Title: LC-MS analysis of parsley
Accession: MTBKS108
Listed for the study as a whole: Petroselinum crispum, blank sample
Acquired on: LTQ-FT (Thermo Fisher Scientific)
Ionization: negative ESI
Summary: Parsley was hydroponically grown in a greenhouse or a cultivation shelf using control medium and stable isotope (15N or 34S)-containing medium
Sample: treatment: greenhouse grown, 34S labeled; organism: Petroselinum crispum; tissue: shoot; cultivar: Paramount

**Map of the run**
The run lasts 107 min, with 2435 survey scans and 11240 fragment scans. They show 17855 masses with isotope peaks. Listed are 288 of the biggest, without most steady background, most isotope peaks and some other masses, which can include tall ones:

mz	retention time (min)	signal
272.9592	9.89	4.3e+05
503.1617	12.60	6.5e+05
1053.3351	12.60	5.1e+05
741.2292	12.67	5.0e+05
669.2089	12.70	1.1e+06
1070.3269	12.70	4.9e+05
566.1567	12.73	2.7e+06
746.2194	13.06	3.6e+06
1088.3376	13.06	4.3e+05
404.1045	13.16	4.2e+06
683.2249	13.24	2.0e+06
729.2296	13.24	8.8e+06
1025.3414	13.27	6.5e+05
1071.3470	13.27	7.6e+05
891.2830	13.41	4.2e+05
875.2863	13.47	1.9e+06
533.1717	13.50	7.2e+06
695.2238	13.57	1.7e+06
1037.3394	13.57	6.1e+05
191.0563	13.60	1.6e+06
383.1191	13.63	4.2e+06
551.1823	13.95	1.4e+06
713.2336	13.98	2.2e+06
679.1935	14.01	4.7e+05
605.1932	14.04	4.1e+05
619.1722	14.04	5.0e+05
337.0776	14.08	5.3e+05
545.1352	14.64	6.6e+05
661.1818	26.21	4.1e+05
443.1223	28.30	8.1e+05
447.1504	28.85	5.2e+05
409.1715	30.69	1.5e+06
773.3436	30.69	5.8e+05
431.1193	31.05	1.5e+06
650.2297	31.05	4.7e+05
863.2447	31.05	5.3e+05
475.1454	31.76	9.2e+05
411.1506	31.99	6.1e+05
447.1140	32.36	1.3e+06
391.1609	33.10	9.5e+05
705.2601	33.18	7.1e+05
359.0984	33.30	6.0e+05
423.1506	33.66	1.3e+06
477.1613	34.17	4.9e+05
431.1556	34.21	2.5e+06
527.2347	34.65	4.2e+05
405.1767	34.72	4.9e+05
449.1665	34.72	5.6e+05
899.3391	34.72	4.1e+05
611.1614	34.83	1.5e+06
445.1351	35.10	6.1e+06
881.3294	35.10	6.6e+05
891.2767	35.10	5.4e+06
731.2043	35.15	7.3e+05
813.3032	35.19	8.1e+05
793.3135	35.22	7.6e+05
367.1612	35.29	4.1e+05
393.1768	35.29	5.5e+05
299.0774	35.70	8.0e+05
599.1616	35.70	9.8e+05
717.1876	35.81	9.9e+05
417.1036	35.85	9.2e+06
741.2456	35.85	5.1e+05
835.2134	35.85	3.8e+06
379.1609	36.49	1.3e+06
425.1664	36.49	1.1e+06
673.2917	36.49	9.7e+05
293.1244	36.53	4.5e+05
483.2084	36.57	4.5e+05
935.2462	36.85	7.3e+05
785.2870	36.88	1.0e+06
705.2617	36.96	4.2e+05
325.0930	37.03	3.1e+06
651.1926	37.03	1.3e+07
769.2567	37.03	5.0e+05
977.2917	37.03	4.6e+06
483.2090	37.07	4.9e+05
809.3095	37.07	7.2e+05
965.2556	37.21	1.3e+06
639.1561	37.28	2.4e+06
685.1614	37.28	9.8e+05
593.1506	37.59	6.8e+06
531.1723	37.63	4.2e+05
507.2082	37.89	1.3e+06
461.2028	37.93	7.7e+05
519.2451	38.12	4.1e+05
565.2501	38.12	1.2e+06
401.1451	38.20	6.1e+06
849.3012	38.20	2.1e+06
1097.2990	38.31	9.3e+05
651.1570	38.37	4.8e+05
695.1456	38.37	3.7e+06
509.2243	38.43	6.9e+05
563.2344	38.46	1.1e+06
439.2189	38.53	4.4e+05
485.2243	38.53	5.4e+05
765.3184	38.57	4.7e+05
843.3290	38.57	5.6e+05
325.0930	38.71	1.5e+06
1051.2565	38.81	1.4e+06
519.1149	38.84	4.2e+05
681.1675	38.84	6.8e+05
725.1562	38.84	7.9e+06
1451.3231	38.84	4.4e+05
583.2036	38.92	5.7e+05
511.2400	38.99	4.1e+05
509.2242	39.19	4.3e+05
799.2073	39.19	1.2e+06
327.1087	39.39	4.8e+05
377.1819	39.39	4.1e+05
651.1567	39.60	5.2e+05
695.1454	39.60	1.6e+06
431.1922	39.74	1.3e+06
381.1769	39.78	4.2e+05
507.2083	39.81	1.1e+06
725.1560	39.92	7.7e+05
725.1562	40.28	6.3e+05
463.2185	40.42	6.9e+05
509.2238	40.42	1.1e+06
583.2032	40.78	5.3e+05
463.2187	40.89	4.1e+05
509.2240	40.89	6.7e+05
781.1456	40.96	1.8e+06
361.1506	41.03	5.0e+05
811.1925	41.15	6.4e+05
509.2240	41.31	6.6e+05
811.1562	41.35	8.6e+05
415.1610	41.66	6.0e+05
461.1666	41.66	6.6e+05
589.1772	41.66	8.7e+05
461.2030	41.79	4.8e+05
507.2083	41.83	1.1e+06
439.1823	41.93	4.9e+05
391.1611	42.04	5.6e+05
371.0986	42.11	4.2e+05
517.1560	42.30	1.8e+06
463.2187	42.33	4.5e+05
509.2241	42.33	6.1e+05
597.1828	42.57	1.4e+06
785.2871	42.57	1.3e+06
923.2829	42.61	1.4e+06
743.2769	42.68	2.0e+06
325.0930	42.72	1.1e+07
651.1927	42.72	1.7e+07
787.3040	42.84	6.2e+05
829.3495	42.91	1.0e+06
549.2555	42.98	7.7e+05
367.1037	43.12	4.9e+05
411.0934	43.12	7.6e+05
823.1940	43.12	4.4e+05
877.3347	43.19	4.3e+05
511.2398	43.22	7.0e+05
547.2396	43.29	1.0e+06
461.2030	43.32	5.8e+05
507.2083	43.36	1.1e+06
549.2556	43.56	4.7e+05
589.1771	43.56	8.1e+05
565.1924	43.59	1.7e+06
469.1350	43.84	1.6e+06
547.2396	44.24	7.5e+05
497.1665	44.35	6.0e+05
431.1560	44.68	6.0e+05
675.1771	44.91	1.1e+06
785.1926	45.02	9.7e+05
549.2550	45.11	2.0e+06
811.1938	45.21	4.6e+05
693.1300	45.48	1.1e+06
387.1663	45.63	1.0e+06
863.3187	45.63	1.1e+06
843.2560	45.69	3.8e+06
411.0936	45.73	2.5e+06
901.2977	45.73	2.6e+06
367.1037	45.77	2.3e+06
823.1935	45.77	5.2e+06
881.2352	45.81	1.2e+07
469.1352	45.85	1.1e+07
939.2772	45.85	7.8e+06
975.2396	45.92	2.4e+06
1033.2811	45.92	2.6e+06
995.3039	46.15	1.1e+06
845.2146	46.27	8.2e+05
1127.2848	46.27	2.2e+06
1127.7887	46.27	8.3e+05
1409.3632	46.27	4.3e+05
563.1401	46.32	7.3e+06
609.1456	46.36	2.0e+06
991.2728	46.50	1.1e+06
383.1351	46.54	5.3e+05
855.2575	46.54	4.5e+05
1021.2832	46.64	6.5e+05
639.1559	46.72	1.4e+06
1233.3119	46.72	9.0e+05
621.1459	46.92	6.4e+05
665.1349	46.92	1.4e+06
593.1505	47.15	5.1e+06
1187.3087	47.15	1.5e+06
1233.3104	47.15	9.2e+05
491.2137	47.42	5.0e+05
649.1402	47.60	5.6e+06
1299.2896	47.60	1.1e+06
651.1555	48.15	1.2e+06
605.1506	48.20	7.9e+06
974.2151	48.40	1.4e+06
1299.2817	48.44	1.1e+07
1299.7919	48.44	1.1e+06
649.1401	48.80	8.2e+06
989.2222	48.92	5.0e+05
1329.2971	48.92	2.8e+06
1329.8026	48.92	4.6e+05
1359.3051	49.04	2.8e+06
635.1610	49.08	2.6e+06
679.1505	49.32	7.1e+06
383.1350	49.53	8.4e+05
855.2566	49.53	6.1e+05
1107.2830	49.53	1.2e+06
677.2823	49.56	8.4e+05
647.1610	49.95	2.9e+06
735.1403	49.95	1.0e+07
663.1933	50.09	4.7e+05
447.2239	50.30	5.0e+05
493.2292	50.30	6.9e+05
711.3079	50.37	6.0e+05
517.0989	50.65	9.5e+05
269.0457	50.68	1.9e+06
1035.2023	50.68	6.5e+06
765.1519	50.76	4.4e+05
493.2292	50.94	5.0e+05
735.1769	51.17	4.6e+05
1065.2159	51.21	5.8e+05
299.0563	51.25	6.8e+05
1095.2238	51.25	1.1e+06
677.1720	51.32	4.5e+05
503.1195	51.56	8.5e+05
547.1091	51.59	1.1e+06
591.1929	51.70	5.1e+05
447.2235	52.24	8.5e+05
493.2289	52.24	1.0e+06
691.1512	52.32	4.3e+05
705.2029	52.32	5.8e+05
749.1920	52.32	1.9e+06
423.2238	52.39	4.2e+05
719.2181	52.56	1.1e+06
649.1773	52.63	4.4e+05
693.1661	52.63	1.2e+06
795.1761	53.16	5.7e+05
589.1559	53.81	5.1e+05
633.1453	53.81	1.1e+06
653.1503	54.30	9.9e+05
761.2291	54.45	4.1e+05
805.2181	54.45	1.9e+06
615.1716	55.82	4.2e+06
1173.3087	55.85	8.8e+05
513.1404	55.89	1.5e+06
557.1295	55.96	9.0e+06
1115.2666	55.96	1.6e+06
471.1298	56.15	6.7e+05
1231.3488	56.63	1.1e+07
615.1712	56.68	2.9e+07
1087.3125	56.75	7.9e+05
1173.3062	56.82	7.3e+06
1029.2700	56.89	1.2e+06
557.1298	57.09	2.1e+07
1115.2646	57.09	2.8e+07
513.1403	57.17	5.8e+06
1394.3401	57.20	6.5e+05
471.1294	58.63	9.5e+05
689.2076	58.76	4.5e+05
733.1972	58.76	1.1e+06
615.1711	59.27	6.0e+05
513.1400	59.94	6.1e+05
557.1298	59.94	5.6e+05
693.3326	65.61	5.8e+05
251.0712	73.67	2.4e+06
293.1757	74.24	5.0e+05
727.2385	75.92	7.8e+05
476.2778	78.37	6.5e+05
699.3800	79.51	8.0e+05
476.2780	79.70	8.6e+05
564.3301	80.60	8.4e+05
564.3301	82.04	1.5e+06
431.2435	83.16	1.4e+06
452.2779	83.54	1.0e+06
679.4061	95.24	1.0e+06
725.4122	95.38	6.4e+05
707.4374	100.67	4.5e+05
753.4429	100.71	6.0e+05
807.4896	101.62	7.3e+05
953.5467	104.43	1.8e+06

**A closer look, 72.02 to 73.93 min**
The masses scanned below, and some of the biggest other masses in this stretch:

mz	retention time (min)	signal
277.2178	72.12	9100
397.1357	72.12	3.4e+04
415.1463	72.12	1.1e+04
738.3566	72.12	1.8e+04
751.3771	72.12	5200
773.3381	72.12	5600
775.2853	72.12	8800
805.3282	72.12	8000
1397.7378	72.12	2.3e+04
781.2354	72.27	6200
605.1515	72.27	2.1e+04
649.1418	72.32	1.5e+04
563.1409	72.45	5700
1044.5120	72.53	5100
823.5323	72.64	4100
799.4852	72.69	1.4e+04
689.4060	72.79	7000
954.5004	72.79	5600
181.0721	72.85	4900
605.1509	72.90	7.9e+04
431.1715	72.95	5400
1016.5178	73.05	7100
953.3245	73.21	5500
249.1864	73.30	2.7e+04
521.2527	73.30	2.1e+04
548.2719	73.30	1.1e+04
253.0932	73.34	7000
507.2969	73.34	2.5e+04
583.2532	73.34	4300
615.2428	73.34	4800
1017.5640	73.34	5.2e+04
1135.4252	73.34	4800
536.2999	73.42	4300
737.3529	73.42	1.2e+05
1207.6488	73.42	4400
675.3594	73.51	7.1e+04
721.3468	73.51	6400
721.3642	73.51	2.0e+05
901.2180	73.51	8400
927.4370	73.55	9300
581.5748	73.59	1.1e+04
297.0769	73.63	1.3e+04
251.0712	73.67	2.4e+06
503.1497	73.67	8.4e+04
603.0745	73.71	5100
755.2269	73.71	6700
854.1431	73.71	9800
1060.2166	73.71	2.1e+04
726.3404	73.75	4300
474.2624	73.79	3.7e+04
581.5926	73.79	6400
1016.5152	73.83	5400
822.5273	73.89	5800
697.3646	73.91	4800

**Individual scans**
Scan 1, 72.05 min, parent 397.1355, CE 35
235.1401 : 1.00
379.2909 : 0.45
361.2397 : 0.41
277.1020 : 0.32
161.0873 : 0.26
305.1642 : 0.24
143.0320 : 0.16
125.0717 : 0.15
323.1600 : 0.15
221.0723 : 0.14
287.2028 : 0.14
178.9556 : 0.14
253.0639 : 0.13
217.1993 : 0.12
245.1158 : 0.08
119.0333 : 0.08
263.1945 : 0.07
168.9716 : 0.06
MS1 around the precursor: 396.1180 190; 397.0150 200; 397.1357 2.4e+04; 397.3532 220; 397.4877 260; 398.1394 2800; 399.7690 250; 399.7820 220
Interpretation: Best ion formula, uncertain: C15H25O12-. A better scan would help confirm this. Much of the strong signal is not assigned to this ion.

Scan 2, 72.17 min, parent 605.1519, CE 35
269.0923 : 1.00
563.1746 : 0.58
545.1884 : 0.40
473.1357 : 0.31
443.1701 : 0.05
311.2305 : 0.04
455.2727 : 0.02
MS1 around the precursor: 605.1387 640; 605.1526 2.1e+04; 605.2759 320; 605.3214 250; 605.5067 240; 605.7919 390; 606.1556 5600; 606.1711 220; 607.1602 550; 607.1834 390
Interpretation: Best ion formula, uncertain: C28H29O15-. A better scan would help confirm this. Much of the strong signal is not assigned to this ion.

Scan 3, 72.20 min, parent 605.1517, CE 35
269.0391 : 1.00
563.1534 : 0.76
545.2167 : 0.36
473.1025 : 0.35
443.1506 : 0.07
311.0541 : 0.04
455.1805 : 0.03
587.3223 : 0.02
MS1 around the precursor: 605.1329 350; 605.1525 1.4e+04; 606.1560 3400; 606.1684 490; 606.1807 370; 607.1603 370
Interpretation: Best ion formula, uncertain: C28H29O15-. A better scan would help confirm this. Much of the strong signal is not assigned to this ion.

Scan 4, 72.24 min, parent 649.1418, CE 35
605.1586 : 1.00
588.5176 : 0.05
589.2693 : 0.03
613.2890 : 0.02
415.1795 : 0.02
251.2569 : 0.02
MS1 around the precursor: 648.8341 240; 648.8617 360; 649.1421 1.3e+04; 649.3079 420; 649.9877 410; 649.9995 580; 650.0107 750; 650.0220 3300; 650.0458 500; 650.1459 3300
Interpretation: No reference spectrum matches. Ranked ion formulas (unconfirmed): C21H35N2O17P2-, score 0.24.

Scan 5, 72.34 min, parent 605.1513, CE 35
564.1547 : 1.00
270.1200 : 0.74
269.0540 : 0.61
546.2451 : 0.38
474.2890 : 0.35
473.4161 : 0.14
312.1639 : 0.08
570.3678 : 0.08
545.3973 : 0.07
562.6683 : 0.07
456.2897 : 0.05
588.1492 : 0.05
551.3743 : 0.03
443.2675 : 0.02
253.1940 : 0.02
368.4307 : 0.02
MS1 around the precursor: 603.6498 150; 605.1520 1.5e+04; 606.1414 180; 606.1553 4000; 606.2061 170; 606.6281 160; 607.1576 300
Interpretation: Best ion formula, uncertain: C28H29O15-. A better scan would help confirm this. Much of the strong signal is not assigned to this ion.

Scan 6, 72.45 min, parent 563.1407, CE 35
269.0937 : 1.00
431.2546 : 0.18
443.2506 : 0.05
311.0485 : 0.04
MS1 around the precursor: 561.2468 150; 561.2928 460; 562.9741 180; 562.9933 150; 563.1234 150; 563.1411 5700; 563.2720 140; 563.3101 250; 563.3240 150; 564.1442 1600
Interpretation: Best ion formula, uncertain: C26H27O14-. A better scan would help confirm this. Much of the strong signal is not assigned to this ion.

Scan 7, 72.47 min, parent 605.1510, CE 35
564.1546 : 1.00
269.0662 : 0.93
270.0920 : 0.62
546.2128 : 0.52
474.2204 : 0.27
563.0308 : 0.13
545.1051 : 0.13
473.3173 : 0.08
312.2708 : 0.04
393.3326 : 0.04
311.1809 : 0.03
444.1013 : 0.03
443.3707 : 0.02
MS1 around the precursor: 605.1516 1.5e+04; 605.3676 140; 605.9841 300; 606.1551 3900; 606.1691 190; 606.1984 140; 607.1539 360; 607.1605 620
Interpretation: Best ion formula, uncertain: C28H29O15-. A better scan would help confirm this. Much of the strong signal is not assigned to this ion.

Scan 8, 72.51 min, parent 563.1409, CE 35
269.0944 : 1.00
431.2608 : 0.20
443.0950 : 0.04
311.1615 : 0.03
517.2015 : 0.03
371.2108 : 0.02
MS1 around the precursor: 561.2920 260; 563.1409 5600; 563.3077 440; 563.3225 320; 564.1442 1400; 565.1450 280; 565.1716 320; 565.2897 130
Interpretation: Best ion formula, uncertain: C26H27O14-. A better scan would help confirm this. Much of the strong signal is not assigned to this ion.

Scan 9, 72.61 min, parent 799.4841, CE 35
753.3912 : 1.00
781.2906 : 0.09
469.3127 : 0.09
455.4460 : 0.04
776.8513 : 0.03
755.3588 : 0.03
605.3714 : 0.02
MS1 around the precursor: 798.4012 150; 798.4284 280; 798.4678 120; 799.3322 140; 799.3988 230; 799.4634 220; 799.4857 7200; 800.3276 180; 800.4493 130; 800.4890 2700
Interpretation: Best ion formula, uncertain: C42H71O14-. Much of the strong signal is not assigned to this ion.

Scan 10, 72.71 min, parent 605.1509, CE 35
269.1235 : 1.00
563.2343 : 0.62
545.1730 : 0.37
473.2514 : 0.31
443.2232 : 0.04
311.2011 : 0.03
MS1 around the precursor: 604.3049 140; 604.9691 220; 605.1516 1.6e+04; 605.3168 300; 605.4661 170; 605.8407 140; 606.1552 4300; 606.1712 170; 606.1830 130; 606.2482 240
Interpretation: Best ion formula, uncertain: C28H29O15-. A better scan would help confirm this. Much of the strong signal is not assigned to this ion.

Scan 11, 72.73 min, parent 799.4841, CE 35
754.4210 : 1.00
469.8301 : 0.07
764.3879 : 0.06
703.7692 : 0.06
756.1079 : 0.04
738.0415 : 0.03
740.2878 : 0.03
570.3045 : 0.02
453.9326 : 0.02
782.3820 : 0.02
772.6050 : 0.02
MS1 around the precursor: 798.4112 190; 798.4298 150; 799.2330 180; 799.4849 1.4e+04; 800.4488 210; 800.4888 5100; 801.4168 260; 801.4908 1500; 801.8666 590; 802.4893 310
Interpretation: Best ion formula, uncertain: C42H71O14-. A better scan would help confirm this.

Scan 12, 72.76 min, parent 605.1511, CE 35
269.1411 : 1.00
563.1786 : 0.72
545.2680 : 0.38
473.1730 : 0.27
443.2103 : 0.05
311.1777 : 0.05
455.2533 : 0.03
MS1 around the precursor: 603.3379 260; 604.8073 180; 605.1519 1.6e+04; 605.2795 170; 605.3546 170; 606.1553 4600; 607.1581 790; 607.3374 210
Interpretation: Best ion formula, uncertain: C28H29O15-. A better scan would help confirm this. Much of the strong signal is not assigned to this ion.

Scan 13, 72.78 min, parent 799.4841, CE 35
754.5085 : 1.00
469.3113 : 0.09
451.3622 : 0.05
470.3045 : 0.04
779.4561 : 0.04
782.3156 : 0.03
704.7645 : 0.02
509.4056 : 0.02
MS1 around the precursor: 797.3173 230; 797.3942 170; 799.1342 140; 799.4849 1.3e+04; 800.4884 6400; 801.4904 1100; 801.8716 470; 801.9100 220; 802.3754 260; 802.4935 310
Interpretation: Best ion formula, uncertain: C42H71O14-. A better scan would help confirm this. Much of the strong signal is not assigned to this ion.

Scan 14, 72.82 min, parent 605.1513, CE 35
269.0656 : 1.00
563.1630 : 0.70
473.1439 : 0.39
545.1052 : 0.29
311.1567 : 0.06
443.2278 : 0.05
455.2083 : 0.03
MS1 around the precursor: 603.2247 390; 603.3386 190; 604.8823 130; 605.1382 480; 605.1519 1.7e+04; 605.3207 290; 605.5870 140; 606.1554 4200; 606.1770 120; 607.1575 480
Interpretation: Best ion formula, uncertain: C28H29O15-. Confidence 0.78.
Annotated peaks:
  269.0656 C12H13O7-
  473.1439 C24H25O10-

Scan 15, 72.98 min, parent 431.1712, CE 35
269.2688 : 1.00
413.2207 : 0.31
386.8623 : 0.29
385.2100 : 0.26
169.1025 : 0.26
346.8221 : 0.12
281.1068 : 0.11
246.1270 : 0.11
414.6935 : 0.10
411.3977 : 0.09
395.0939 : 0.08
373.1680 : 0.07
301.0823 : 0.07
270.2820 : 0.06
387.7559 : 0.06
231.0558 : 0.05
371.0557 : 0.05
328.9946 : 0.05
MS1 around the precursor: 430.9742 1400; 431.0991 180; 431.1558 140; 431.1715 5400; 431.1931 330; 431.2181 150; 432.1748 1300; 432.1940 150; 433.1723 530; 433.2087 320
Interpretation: Best ion formula, uncertain: C23H27O8-. Much of the strong signal is not assigned to this ion.

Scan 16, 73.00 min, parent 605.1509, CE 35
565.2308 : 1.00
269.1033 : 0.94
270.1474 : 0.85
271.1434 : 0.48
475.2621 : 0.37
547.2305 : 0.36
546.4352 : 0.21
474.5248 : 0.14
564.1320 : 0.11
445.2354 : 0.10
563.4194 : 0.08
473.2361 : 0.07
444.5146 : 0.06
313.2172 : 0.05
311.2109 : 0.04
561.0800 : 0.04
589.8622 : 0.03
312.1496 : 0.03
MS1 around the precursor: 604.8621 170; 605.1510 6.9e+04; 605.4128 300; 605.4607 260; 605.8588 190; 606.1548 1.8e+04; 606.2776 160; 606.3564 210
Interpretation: Best ion formula, uncertain: C28H29O15-. Much of the strong signal is not assigned to this ion.

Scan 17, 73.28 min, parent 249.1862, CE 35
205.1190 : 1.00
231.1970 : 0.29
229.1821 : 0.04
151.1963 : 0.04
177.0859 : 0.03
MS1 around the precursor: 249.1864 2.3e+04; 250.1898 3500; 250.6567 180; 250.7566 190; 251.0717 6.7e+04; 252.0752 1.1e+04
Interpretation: Best ion formula, uncertain: C16H25O2-. A better scan would help confirm this. Much of the strong signal is not assigned to this ion.

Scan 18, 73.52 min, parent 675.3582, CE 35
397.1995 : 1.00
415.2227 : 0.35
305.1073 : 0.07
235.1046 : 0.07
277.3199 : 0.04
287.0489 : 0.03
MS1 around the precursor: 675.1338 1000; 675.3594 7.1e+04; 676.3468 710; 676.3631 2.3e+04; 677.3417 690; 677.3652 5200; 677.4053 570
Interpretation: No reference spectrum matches. Ranked ion formulas (unconfirmed): C27H56N4O13P-, score 0.29.

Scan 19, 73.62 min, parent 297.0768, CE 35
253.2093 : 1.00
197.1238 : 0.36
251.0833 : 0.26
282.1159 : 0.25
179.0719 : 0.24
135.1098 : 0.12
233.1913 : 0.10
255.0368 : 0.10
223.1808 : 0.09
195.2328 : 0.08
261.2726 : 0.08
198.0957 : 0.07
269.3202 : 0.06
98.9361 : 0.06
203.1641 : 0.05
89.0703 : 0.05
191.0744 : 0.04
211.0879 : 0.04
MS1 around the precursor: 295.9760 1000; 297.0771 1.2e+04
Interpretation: Best ion formula, uncertain: C17H13O5-. A better scan would help confirm this. Much of the strong signal is not assigned to this ion.

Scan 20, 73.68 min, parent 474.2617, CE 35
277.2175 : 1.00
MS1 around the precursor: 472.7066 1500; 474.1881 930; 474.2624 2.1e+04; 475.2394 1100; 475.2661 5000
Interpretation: Tentatively the lipid LPE 18:3 (C23H42NO7P, [M-H]-). A better scan would help confirm this. Confidence 0.67.
Annotated peaks:
  277.2175 C18H29O2-

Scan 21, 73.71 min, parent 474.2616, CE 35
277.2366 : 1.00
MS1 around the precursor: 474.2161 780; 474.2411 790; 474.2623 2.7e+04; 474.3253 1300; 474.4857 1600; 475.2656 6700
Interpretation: Best ion formula, uncertain: C23H41NO7P-. A better scan would help confirm this.

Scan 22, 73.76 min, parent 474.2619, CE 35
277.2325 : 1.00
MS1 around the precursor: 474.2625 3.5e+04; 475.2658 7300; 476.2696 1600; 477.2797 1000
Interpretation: Best ion formula, uncertain: C23H41NO7P-. A better scan would help confirm this.

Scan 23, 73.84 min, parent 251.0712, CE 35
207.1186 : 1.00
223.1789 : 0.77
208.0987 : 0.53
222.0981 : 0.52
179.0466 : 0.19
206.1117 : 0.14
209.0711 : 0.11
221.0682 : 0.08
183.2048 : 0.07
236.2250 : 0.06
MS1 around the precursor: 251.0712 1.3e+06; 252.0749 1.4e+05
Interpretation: Best ion formula, uncertain: C16H11O3-. A better scan would help confirm this.

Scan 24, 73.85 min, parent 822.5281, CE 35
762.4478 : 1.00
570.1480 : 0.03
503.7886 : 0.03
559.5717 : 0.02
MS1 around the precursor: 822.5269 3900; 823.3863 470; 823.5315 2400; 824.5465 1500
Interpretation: Tentatively the lipid PC 36:6 (C44H76NO8P, [M+HCOO]-). Confidence 0.55.
Annotated peaks:
  762.4478 C42H67O10P-•

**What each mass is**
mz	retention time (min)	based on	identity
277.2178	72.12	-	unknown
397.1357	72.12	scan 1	tentatively C15H25O12- (the spectrum may be mixed)
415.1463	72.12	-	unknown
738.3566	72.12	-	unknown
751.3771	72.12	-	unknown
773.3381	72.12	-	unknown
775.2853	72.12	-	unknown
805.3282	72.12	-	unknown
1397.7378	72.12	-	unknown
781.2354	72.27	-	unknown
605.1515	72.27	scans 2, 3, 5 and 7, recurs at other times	tentatively C28H29O15- (the spectrum may be mixed) (perhaps background, or a peak's tail)
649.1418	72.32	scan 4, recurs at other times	unknown (perhaps background, or a peak's tail)
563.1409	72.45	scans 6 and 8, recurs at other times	tentatively C26H27O14- (the spectrum may be mixed) (perhaps background, or a peak's tail)
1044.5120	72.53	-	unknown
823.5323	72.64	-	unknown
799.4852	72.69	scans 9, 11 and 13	tentatively C42H71O14- (the spectrum may be mixed)
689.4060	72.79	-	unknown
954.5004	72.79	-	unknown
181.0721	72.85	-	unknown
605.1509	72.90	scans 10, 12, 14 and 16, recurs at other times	tentatively C28H29O15- (the spectrum may be mixed) (perhaps background, or a peak's tail)
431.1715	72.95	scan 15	tentatively C23H27O8- (the spectrum may be mixed)
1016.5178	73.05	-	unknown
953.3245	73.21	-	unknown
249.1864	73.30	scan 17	tentatively C16H25O2- (the spectrum may be mixed)
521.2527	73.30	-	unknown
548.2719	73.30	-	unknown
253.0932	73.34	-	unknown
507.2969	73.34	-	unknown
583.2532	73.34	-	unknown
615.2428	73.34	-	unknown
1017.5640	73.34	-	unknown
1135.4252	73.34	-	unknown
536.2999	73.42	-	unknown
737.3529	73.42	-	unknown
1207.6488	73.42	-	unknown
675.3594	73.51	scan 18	unknown
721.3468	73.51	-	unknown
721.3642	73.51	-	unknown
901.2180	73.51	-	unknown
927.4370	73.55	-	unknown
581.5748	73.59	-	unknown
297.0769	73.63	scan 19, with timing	probably [M+HCOO]- of the molecule that gives 251.0712 (tentatively C16H12O3)
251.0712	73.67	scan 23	tentatively C16H11O3-, which with 297.0769 and 503.1497 fits [M-H]- of C16H12O3
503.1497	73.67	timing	probably [2M-H]- of the molecule that gives 251.0712 (tentatively C16H12O3)
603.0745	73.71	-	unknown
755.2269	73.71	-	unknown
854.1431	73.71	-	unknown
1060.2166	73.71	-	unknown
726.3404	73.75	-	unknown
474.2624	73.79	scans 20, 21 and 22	tentatively LPE 18:3, C23H42NO7P [M-H]-
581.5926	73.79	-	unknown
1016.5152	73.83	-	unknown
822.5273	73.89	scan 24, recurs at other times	tentatively PC 36:6, C44H76NO8P [M+HCOO]- (perhaps background, or a peak's tail)
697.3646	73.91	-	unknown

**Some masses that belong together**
- At 73.67 min, 3 masses probably come from one molecule, C16H12O3: 251.0712 [M-H]-, 297.0769 [M+HCOO]- and 503.1497 [2M-H]-.